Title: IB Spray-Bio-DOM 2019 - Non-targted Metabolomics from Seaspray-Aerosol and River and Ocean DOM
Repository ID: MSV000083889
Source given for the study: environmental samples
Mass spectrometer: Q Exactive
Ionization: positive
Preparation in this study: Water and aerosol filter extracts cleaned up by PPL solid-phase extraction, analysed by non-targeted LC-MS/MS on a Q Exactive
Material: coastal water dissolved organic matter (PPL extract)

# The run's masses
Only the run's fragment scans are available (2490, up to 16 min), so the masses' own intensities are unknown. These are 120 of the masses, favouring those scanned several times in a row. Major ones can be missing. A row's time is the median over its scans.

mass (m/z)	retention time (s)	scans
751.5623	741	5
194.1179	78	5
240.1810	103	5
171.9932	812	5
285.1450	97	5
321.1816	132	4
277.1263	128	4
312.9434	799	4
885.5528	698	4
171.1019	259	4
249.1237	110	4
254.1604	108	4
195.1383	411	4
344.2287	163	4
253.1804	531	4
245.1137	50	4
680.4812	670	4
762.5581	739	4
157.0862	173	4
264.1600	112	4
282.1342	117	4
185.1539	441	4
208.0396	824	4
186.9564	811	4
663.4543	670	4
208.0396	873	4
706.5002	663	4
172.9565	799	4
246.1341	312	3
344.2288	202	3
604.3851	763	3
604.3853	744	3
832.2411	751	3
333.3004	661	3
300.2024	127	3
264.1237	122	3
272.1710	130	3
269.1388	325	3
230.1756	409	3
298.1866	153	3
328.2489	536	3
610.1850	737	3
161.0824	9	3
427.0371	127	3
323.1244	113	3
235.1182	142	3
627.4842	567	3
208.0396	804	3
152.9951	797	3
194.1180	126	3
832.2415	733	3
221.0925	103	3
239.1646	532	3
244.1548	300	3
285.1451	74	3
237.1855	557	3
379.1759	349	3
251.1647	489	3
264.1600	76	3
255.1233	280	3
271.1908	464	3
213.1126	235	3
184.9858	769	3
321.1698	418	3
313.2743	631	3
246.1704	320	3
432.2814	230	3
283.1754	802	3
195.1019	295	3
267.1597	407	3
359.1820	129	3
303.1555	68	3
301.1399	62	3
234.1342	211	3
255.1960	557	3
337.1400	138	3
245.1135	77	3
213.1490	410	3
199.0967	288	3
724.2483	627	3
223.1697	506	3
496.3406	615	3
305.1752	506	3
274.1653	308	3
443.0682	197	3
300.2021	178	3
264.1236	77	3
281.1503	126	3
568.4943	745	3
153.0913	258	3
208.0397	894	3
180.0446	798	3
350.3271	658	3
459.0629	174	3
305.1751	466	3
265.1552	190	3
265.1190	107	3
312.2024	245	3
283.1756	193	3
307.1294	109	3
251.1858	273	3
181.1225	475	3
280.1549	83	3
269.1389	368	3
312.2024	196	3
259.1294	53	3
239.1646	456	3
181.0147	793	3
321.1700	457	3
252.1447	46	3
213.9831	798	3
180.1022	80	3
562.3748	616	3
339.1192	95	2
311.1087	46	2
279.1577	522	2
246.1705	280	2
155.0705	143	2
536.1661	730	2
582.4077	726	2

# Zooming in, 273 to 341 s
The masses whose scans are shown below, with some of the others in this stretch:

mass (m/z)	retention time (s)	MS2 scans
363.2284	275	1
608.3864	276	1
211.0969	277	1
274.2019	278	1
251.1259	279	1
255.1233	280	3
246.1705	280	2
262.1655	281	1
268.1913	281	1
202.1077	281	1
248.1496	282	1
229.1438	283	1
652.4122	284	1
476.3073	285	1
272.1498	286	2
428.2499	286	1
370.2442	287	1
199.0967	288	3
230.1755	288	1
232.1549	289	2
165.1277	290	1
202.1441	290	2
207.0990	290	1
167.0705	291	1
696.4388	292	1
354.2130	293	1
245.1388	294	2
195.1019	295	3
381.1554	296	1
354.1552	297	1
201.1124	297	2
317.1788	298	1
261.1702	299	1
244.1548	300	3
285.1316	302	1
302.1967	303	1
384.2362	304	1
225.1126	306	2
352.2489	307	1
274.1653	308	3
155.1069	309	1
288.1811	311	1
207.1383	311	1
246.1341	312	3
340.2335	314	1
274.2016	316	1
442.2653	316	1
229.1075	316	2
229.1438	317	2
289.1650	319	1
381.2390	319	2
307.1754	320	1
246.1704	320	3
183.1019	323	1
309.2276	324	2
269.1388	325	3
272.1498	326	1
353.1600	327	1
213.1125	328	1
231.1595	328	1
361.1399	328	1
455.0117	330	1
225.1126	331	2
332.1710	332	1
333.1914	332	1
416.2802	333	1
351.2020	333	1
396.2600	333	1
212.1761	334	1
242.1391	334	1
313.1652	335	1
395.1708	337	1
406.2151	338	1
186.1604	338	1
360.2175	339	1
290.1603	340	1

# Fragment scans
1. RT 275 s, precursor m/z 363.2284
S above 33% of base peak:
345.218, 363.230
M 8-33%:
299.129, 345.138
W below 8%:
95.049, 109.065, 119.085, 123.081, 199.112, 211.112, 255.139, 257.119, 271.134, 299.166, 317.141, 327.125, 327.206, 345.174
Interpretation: Mass differences fit H2O to 345.218. Tentative formulas, best first: C20H31N2O4+ 0.86. The first would be C20H30N2O4 as [M+H]+. Under C20H31N2O4+: fragment formulas: 345.218 C20H29N2O3+, 299.166 C19H23O3+, 271.134 C17H19O3+, 255.139 C17H19O2+, 199.112 C14H15O+, 119.085 C9H11+, 109.065 C7H9O+, 95.049 C6H7O+.

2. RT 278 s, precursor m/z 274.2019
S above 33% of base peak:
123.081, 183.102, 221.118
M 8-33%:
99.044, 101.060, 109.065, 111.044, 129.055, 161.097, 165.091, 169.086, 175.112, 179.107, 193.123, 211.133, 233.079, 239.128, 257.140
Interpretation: Likely formula C14H24O4 ([M+NH4]+, ion C14H28NO4+).

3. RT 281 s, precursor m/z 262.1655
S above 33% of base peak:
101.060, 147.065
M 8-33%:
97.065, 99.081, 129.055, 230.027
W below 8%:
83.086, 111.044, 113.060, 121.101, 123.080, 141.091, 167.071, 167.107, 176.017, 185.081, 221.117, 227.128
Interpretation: Best ion formula, uncertain: C12H24NO5+.
Peaks:
  m/z 83.086 C6H11+
  m/z 97.065 C6H9O+
  m/z 99.081 C6H11O+
  m/z 101.060 C5H9O2+
  m/z 111.044 C6H7O2+
  m/z 129.055 C6H9O3+
  m/z 147.065 C6H11O4+
  m/z 167.107 C10H15O2+
  m/z 227.128 C12H19O4+

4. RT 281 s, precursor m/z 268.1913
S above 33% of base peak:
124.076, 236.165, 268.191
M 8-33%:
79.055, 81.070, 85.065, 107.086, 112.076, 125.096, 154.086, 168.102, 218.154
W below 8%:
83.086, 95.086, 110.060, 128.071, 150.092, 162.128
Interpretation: The ion is C15H26NO3+.
Peaks:
  m/z 79.055 C6H7+
  m/z 81.070 C6H9+
  m/z 83.086 C6H11+
  m/z 85.065 C5H9O+
  m/z 95.086 C7H11+
  m/z 107.086 C8H11+
  m/z 110.060 C6H8NO+
  m/z 112.076 C6H10NO+
  m/z 124.076 C7H10NO+
  m/z 125.096 C8H13O+
  m/z 128.071 C6H10NO2+
  m/z 150.092 C9H12NO+
  m/z 154.086 C8H12NO2+
  m/z 162.128 C11H16N+
  m/z 168.102 C9H14NO2+
  m/z 218.154 C14H20NO+
  m/z 236.165 C14H22NO2+
  m/z 268.191 C15H26NO3+ precursor

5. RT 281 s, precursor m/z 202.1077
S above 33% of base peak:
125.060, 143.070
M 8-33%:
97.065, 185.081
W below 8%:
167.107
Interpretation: The ion is C9H16NO4+.
Peaks:
  m/z 97.065 C6H9O+
  m/z 125.060 C7H9O2+
  m/z 143.070 C7H11O3+
  m/z 185.081 C9H13O4+

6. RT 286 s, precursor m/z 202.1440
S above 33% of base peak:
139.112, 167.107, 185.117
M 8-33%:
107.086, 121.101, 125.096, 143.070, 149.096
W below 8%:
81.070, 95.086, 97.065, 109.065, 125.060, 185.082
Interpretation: Level 3: related to the [M+NH4]+ ion of gamma-Octanolactone, CCCCC1CCC(=O)O1, with +C2H2O (+42.0106 Da). That gives C10H16O3 ([M+NH4]+). The link is tentative.
Peaks:
  m/z 81.070 C6H9+
  m/z 97.065 C6H9O+
  m/z 107.086 C8H11+
  m/z 109.065 C7H9O+
  m/z 125.060 C7H9O2+
  m/z 125.096 C8H13O+
  m/z 139.112 C9H15O+
  m/z 149.096 C10H13O+
  m/z 167.107 C10H15O2+
  m/z 185.117 C10H17O3+

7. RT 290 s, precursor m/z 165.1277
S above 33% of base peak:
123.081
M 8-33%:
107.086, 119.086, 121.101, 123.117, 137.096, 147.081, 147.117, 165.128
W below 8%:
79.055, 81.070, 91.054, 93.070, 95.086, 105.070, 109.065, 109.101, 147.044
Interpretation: The ion is C11H17O+.
Peaks:
  m/z 81.070 C6H9+
  m/z 91.054 C7H7+
  m/z 105.070 C8H9+
  m/z 107.086 C8H11+
  m/z 109.101 C8H13+
  m/z 119.086 C9H11+
  m/z 123.117 C9H15+
  m/z 137.096 C9H13O+
  m/z 147.117 C11H15+
  m/z 165.128 C11H17O+ precursor

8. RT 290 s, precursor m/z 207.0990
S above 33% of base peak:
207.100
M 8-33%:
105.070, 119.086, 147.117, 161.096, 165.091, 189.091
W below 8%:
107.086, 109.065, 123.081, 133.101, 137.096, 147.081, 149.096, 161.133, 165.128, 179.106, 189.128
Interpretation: Appears at about the same time as scan 6, and together they fit one molecule, C10H16O3, as [M+NH4]+ there and [M+Na]+ here. The ion is then C10H16NaO3+.
Peaks:
  m/z 105.070 C8H9+
  m/z 107.086 C8H11+
  m/z 109.065 C7H9O+
  m/z 119.086 C9H11+
  m/z 133.101 C10H13+
  m/z 137.096 C9H13O+
  m/z 147.081 C10H11O+
  m/z 149.096 C10H13O+
  m/z 165.091 C10H13O2+
  m/z 207.100 C10H16NaO3+ precursor

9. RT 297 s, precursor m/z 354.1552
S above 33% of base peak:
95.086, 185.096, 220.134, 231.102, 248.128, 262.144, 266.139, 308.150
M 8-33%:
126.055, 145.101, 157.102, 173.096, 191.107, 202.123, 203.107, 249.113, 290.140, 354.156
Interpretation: The ion is C17H24NO7+.
Peaks:
  m/z 95.086 C7H11+
  m/z 126.055 C6H8NO2+
  m/z 145.101 C11H13+
  m/z 157.102 C12H13+
  m/z 173.096 C12H13O+
  m/z 185.096 C13H13O+
  m/z 191.107 C12H15O2+
  m/z 202.123 C13H16NO+
  m/z 203.107 C13H15O2+
  m/z 220.134 C13H18NO2+
  m/z 231.102 C14H15O3+
  m/z 248.128 C14H18NO3+
  m/z 249.113 C14H17O4+
  m/z 262.144 C15H20NO3+
  m/z 266.139 C14H20NO4+
  m/z 290.140 C16H20NO4+
  m/z 308.150 C16H22NO5+
  m/z 354.156 C17H24NO7+ precursor

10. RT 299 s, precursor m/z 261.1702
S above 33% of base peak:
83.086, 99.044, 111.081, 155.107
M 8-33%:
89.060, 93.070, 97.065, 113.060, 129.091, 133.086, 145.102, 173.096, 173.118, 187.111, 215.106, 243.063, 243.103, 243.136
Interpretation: The ion is C13H25O5+.
Peaks:
  m/z 83.086 C6H11+
  m/z 89.060 C4H9O2+
  m/z 93.070 C7H9+
  m/z 97.065 C6H9O+
  m/z 99.044 C5H7O2+
  m/z 111.081 C7H11O+
  m/z 113.060 C6H9O2+
  m/z 129.091 C7H13O2+
  m/z 133.086 C6H13O3+
  m/z 145.102 C11H13+
  m/z 155.107 C9H15O2+
  m/z 173.096 C12H13O+
  m/z 173.118 C9H17O3+

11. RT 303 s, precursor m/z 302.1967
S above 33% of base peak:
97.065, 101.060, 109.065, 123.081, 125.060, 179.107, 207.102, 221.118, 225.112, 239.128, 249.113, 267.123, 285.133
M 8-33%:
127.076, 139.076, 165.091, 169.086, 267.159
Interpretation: Likely formula C15H24O5 ([M+NH4]+, ion C15H28NO5+).
Peaks:
  m/z 97.065 C6H9O+
  m/z 101.060 C5H9O2+
  m/z 109.065 C7H9O+
  m/z 125.060 C7H9O2+
  m/z 127.076 C7H11O2+
  m/z 139.076 C8H11O2+
  m/z 165.091 C10H13O2+
  m/z 169.086 C9H13O3+
  m/z 207.102 C12H15O3+
  m/z 221.118 C13H17O3+
  m/z 225.112 C12H17O4+
  m/z 239.128 C13H19O4+
  m/z 267.159 C15H23O4+

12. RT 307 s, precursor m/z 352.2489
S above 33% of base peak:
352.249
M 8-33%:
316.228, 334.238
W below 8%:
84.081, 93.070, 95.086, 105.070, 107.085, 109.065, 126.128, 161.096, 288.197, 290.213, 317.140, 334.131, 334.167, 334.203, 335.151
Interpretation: The ion is C20H34NO4+.
Peaks:
  m/z 84.081 C5H10N+
  m/z 93.070 C7H9+
  m/z 95.086 C7H11+
  m/z 105.070 C8H9+
  m/z 107.085 C8H11+
  m/z 109.065 C7H9O+
  m/z 126.128 C8H16N+
  m/z 161.096 C11H13O+
  m/z 288.197 C18H26NO2+
  m/z 290.213 C18H28NO2+
  m/z 316.228 C20H30NO2+
  m/z 334.238 C20H32NO3+
  m/z 352.249 C20H34NO4+ precursor

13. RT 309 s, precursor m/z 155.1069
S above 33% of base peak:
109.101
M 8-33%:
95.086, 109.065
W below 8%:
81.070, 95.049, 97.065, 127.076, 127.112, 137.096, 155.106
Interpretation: The ion is C9H15O2+.
Peaks:
  m/z 81.070 C6H9+
  m/z 95.086 C7H11+
  m/z 109.065 C7H9O+
  m/z 109.101 C8H13+
  m/z 127.112 C8H15O+
  m/z 155.106 C9H15O2+ precursor

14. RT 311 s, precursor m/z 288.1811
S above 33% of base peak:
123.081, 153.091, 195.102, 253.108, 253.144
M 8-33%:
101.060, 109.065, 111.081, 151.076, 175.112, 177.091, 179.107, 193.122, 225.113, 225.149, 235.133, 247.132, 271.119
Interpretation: Likely formula C14H22O5 ([M+NH4]+, ion C14H26NO5+).
Peaks:
  m/z 101.060 C5H9O2+
  m/z 109.065 C7H9O+
  m/z 111.081 C7H11O+
  m/z 151.076 C9H11O2+
  m/z 153.091 C9H13O2+
  m/z 175.112 C12H15O+
  m/z 177.091 C11H13O2+
  m/z 179.107 C11H15O2+
  m/z 193.122 C12H17O2+
  m/z 195.102 C11H15O3+
  m/z 225.113 C12H17O4+
  m/z 225.149 C13H21O3+
  m/z 235.133 C14H19O3+
  m/z 253.144 C14H21O4+

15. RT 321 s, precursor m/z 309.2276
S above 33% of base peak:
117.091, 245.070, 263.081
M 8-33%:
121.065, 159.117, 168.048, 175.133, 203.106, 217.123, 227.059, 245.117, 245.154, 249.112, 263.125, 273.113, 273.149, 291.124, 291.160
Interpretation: The ion is C15H33O6+. This scan alone may not settle the call.

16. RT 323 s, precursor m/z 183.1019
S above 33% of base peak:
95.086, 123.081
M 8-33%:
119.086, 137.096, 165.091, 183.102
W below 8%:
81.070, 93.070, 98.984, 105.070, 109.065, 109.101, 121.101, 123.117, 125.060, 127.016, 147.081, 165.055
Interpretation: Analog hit: Cantharidin | CC12C(=O)OC(=O)C1(C)C1CCC2O1 | [M+H]+ | delta -13.9793 | +H2 -O. So [M+H]+ of C10H14O3. The scaffold is a hypothesis.
Peaks:
  m/z 81.070 C6H9+
  m/z 93.070 C7H9+
  m/z 95.086 C7H11+
  m/z 105.070 C8H9+
  m/z 109.065 C7H9O+
  m/z 109.101 C8H13+
  m/z 119.086 C9H11+
  m/z 125.060 C7H9O2+
  m/z 137.096 C9H13O+
  m/z 165.091 C10H13O2+
  m/z 183.102 C10H15O3+ precursor

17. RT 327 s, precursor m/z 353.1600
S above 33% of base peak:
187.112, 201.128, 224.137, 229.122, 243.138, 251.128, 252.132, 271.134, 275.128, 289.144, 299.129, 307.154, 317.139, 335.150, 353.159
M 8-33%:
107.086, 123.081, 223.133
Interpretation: Best ion formula, uncertain: C18H25O7+.
Peaks:
  m/z 107.086 C8H11+
  m/z 187.112 C13H15O+
  m/z 201.128 C14H17O+
  m/z 223.133 C13H19O3+
  m/z 229.122 C15H17O2+
  m/z 243.138 C16H19O2+
  m/z 251.128 C14H19O4+
  m/z 271.134 C17H19O3+
  m/z 275.128 C16H19O4+
  m/z 289.144 C17H21O4+
  m/z 299.129 C18H19O4+
  m/z 317.139 C18H21O5+
  m/z 335.150 C18H23O6+
  m/z 353.159 C18H25O7+ precursor

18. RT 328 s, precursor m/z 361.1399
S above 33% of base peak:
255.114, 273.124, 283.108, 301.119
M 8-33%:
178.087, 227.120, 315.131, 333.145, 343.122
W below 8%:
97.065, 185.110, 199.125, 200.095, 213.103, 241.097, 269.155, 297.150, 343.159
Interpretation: Likely formula C18H20N2O6 ([M+H]+, ion C18H21N2O6+).
Peaks:
  m/z 97.065 C6H9O+
  m/z 178.087 C10H12NO2+
  m/z 213.103 C13H13N2O+
  m/z 241.097 C14H13N2O2+
  m/z 255.114 C15H15N2O2+
  m/z 273.124 C15H17N2O3+
  m/z 283.108 C16H15N2O3+
  m/z 301.119 C16H17N2O4+
  m/z 333.145 C17H21N2O5+
Candidates for C18H20N2O6 [M+H]+, with the chance of each:
  CC1=C(CCC(=O)O)C(=Cc2[nH]c(C=O)c(C)c2CCC(=O)O)NC1=O (in silico) (0.09)
  Cc1c(-c2[nH]c(C=O)c(CCC(=O)O)c2C)[nH]c(C=O)c1CCC(=O)O (in silico) (0.03)
  Cc1c(C=O)[nH]c(-c2[nH]c(C=O)c(C)c2CCC(=O)O)c1CCC(=O)O (in silico) (0.03)
  something else (0.85)

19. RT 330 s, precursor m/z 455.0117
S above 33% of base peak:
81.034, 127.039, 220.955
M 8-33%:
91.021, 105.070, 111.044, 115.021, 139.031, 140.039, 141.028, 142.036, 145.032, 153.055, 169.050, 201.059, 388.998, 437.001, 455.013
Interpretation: Mass differences fit H2O to 437.001. By mass alone: 169.050 C8H9O4+, 153.055 C8H9O3+, 127.039 C6H7O3+, 111.044 C6H7O2+, 105.070 C8H9+, 81.034 C5H5O+.

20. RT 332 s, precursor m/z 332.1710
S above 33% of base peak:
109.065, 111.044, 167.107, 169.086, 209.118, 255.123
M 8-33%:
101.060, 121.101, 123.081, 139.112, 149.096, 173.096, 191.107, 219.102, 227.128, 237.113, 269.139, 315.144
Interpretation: Likely formula C15H22O7 ([M+NH4]+, ion C15H26NO7+).
Peaks:
  m/z 101.060 C5H9O2+
  m/z 109.065 C7H9O+
  m/z 111.044 C6H7O2+
  m/z 139.112 C9H15O+
  m/z 149.096 C10H13O+
  m/z 167.107 C10H15O2+
  m/z 169.086 C9H13O3+
  m/z 173.096 C12H13O+
  m/z 191.107 C12H15O2+
  m/z 209.118 C12H17O3+
  m/z 219.102 C13H15O3+
  m/z 227.128 C12H19O4+
  m/z 237.113 C13H17O4+
  m/z 255.123 C13H19O5+
  m/z 269.139 C14H21O5+
  m/z 315.144 C15H23O7+

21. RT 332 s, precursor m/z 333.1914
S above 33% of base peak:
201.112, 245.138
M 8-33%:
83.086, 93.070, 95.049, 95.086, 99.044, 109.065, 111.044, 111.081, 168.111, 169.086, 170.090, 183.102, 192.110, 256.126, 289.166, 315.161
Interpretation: Best ion formula, uncertain: C16H29O7+.
Peaks:
  m/z 83.086 C6H11+
  m/z 93.070 C7H9+
  m/z 95.049 C6H7O+
  m/z 95.086 C7H11+
  m/z 99.044 C5H7O2+
  m/z 109.065 C7H9O+
  m/z 111.044 C6H7O2+
  m/z 111.081 C7H11O+
  m/z 169.086 C9H13O3+
  m/z 183.102 C10H15O3+
  m/z 201.112 C10H17O4+
  m/z 245.138 C12H21O5+
  m/z 289.166 C14H25O6+

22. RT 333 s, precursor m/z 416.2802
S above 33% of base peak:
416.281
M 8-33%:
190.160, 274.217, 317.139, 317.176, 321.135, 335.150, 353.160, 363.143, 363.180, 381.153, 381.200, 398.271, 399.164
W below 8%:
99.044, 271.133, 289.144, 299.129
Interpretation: Likely formula C25H37NO4 ([M+H]+, ion C25H38NO4+).
Peaks:
  m/z 99.044 C5H7O2+
  m/z 190.160 C13H20N+
  m/z 271.133 C17H19O3+
  m/z 274.217 C18H28NO+
  m/z 289.144 C17H21O4+
  m/z 317.176 C19H25O4+
  m/z 398.271 C25H36NO3+
  m/z 416.281 C25H38NO4+ precursor
Candidates for C25H37NO4 [M+H]+, with the chance of each:
  Salmeterol, OCc1cc(C(O)CNCCCCCCOCCCCc2ccccc2)ccc1O (0.15)
  Phomacin C, CC1=CC2C=C(C)C(C)C3C(CC(C)C)NC(=O)C23C(=O)C=CC(O)CC(CO)C1 (0.10)
  Cytochrysin B, CC1=CC2C=C(C)C(C)C3C(CC(C)C)NC(=O)C23OC(=O)C=CC(O)CC(C)C1 (0.04)
  something else (0.71)

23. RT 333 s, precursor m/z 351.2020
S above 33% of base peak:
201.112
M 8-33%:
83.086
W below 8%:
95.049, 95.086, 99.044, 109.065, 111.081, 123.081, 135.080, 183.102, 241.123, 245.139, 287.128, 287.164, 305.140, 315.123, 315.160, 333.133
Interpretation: Tentatively O=C(O)CCCCCCC(=O)OCCOCCOCCOCCO or a related isomer (C16H30O8, [M+H]+).
Peaks:
  m/z 83.086 C6H11+
  m/z 95.049 C6H7O+
  m/z 95.086 C7H11+
  m/z 99.044 C5H7O2+
  m/z 109.065 C7H9O+
  m/z 111.081 C7H11O+
  m/z 135.080 C9H11O+
  m/z 183.102 C10H15O3+
  m/z 201.112 C10H17O4+
  m/z 245.139 C12H21O5+
Candidates for C16H30O8 [M+H]+, with the chance of each:
  O=C(O)CCCCCCC(=O)OCCOCCOCCOCCO (0.16)
  something else (0.84)

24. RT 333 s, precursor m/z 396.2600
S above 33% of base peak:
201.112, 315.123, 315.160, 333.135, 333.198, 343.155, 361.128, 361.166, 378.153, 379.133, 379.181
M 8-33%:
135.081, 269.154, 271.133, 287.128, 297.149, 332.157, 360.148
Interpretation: By mass alone: 135.081 C9H11O+.

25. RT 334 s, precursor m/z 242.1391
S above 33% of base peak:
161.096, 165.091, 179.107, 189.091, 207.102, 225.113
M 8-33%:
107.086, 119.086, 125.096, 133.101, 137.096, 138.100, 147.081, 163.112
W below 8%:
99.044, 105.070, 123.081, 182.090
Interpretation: The ion is C12H20NO4+.
Peaks:
  m/z 99.044 C5H7O2+
  m/z 105.070 C8H9+
  m/z 107.086 C8H11+
  m/z 119.086 C9H11+
  m/z 125.096 C8H13O+
  m/z 133.101 C10H13+
  m/z 137.096 C9H13O+
  m/z 147.081 C10H11O+
  m/z 161.096 C11H13O+
  m/z 163.112 C11H15O+
  m/z 165.091 C10H13O2+
  m/z 179.107 C11H15O2+
  m/z 189.091 C12H13O2+
  m/z 207.102 C12H15O3+
  m/z 225.113 C12H17O4+

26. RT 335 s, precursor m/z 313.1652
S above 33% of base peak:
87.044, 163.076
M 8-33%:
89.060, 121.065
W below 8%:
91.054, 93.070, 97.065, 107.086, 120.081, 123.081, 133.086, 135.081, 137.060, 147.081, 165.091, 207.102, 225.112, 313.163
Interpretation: Likely formula C16H24O6 ([M+H]+, ion C16H25O6+).
Peaks:
  m/z 87.044 C4H7O2+
  m/z 89.060 C4H9O2+
  m/z 91.054 C7H7+
  m/z 93.070 C7H9+
  m/z 107.086 C8H11+
  m/z 121.065 C8H9O+
  m/z 135.081 C9H11O+
  m/z 137.060 C8H9O2+
  m/z 163.076 C10H11O2+
  m/z 165.091 C10H13O2+
  m/z 207.102 C12H15O3+
  m/z 225.112 C12H17O4+
  m/z 313.163 C16H25O6+ precursor

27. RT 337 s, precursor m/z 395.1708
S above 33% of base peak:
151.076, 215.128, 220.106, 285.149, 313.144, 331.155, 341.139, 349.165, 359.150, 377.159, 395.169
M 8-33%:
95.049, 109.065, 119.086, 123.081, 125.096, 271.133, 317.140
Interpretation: Likely formula C20H26O8 ([M+H]+, ion C20H27O8+).
Peaks:
  m/z 95.049 C6H7O+
  m/z 109.065 C7H9O+
  m/z 119.086 C9H11+
  m/z 125.096 C8H13O+
  m/z 151.076 C9H11O2+
  m/z 215.128 C11H19O4+
  m/z 271.133 C17H19O3+
  m/z 285.149 C18H21O3+
  m/z 313.144 C19H21O4+
  m/z 317.140 C18H21O5+
  m/z 331.155 C19H23O5+
  m/z 341.139 C20H21O5+
  m/z 349.165 C19H25O6+
  m/z 359.150 C20H23O6+
  m/z 395.169 C20H27O8+ precursor
Candidates for C20H26O8 [M+H]+, with the chance of each:
  Glaucarubolone, CC1=CC(=O)C(O)C2(C)C1CC1OC(=O)C(O)C3C(C)C(O)C4(O)OCC13C42 (0.07)
  Samaderine E, CC1=CC(=O)C(O)C2(C)C1CC1OC(=O)CC3(O)C4(C)OCC13C2C(O)C4O (0.06)
  something else (0.87)

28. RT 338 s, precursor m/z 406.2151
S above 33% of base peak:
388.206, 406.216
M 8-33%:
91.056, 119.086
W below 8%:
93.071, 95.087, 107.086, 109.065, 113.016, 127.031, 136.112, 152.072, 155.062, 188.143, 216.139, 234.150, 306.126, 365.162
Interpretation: Likely formula C23H32ClNO3 ([M+H]+, ion C23H33ClNO3+).
Peaks:
  m/z 113.016 C6H6Cl+
  m/z 119.086 C9H11+
  m/z 127.031 C7H8Cl+
  m/z 136.112 C9H14N+
  m/z 188.143 C13H18N+
  m/z 216.139 C14H18NO+
  m/z 234.150 C14H20NO2+
  m/z 388.206 C23H31ClNO2+
  m/z 406.216 C23H33ClNO3+ precursor
Candidates for C23H32ClNO3 [M+H]+, with the chance of each:
  halichlorine, CC1C=CC(O)C=C(Cl)CCOC(=O)C2=CCC3CCCC4(CCCC14)N3C2 (0.19)
  something else (0.81)

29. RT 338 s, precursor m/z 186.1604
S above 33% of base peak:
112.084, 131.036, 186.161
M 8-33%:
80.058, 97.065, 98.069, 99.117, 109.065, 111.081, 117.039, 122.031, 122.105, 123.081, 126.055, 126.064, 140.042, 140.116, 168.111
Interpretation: By mass alone: 111.081 C7H11O+, 99.117 C7H15+, 97.065 C6H9O+.

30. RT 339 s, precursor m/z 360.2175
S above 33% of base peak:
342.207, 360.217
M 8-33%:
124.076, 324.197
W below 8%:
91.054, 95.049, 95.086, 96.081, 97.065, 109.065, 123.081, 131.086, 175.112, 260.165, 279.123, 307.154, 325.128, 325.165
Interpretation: The ion is C21H30NO4+.
Peaks:
  m/z 91.054 C7H7+
  m/z 95.049 C6H7O+
  m/z 95.086 C7H11+
  m/z 96.081 C6H10N+
  m/z 97.065 C6H9O+
  m/z 109.065 C7H9O+
  m/z 124.076 C7H10NO+
  m/z 131.086 C10H11+
  m/z 175.112 C12H15O+
  m/z 260.165 C16H22NO2+
  m/z 324.197 C21H26NO2+
  m/z 342.207 C21H28NO3+
  m/z 360.217 C21H30NO4+ precursor

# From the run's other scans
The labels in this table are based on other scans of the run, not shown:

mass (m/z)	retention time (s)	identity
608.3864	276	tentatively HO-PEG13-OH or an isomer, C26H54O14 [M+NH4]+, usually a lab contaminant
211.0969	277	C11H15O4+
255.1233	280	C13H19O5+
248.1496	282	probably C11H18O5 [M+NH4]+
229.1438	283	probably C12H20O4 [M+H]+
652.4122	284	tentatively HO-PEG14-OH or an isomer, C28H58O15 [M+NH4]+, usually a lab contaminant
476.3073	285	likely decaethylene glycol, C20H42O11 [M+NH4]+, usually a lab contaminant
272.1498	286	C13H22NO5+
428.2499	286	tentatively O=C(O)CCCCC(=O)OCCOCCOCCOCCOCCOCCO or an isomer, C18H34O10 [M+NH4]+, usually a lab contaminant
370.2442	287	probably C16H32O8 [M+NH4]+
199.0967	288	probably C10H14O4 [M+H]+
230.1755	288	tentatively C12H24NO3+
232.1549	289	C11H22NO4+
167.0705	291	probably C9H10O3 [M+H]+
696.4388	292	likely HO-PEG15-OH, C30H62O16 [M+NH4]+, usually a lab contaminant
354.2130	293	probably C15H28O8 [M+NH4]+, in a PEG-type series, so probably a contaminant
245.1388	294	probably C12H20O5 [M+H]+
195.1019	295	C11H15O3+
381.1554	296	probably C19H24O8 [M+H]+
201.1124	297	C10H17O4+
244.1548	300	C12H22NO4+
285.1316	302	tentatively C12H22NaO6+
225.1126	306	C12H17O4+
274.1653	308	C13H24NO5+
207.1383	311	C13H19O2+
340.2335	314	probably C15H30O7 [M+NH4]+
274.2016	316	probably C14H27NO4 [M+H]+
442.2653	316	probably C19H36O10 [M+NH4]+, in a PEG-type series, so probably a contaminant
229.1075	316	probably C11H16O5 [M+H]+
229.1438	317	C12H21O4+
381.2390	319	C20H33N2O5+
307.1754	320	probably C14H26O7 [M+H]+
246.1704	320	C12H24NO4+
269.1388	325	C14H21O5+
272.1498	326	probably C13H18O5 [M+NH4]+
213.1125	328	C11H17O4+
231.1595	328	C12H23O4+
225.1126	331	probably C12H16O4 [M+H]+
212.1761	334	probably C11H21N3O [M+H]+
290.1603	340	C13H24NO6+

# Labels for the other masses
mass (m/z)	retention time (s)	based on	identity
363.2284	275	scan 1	unknown
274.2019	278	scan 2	probably C14H24O4 [M+NH4]+
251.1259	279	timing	probably [M+Na]+ of the molecule that gives 229.1438 (C12H20O4)
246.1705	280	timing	probably [M+NH4]+ of the molecule that gives 229.1438 (C12H20O4)
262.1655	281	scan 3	tentatively C12H24NO5+
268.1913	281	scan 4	C15H26NO3+
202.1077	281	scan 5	C9H16NO4+
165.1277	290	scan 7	C11H17O+
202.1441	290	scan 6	probably C10H16O3 [M+NH4]+
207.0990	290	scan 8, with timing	probably [M+Na]+ of the molecule that gives 202.1441 (C10H16O3)
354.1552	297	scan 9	C17H24NO7+
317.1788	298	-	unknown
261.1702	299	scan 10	C13H25O5+
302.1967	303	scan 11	probably C15H24O5 [M+NH4]+
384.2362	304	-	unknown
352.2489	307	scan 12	C20H34NO4+
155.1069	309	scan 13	C9H15O2+
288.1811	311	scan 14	probably C14H22O5 [M+NH4]+
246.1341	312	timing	probably [M+NH4]+ of the molecule that gives 229.1075 (C11H16O5)
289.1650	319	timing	probably [M+H-H2O]+ of the molecule that gives 307.1754 (C14H26O7)
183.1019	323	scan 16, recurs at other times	probably C10H14O3 [M+H]+ (perhaps background, or a peak's tail)
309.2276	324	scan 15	probably C15H33O6+
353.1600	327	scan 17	tentatively C18H25O7+
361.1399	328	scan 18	probably C18H20N2O6 [M+H]+
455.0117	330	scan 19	unknown
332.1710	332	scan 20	probably C15H22O7 [M+NH4]+
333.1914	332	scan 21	tentatively C16H29O7+
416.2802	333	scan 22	probably C25H37NO4 [M+H]+
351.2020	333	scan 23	tentatively O=C(O)CCCCCCC(=O)OCCOCCOCCOCCO or an isomer, C16H30O8 [M+H]+, usually a lab contaminant
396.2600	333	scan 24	unknown
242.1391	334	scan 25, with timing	probably [M+NH4]+ of the molecule that gives 225.1126 (C12H16O4)
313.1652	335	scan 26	probably C16H24O6 [M+H]+
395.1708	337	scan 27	probably C20H26O8 [M+H]+
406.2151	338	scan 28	probably C23H32ClNO3 [M+H]+
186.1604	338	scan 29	unknown
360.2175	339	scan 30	C21H30NO4+

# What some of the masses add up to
- At 283 s, 3 masses probably come from one molecule, C12H20O4: 229.1438 [M+H]+, 251.1259 [M+Na]+ and 246.1705 [M+NH4]+.
- At 290 s, 2 masses probably come from one molecule, C10H16O3: 202.1441 [M+NH4]+ and 207.0990 [M+Na]+.
- At 316 s, 2 masses probably come from one molecule, C11H16O5: 229.1075 [M+H]+ and 246.1341 [M+NH4]+.
- At 320 s, 2 masses probably come from one molecule, C14H26O7: 307.1754 [M+H]+ and 289.1650 [M+H-H2O]+.
- At 331 s, 2 masses probably come from one molecule, C12H16O4: 225.1126 [M+H]+ and 242.1391 [M+NH4]+.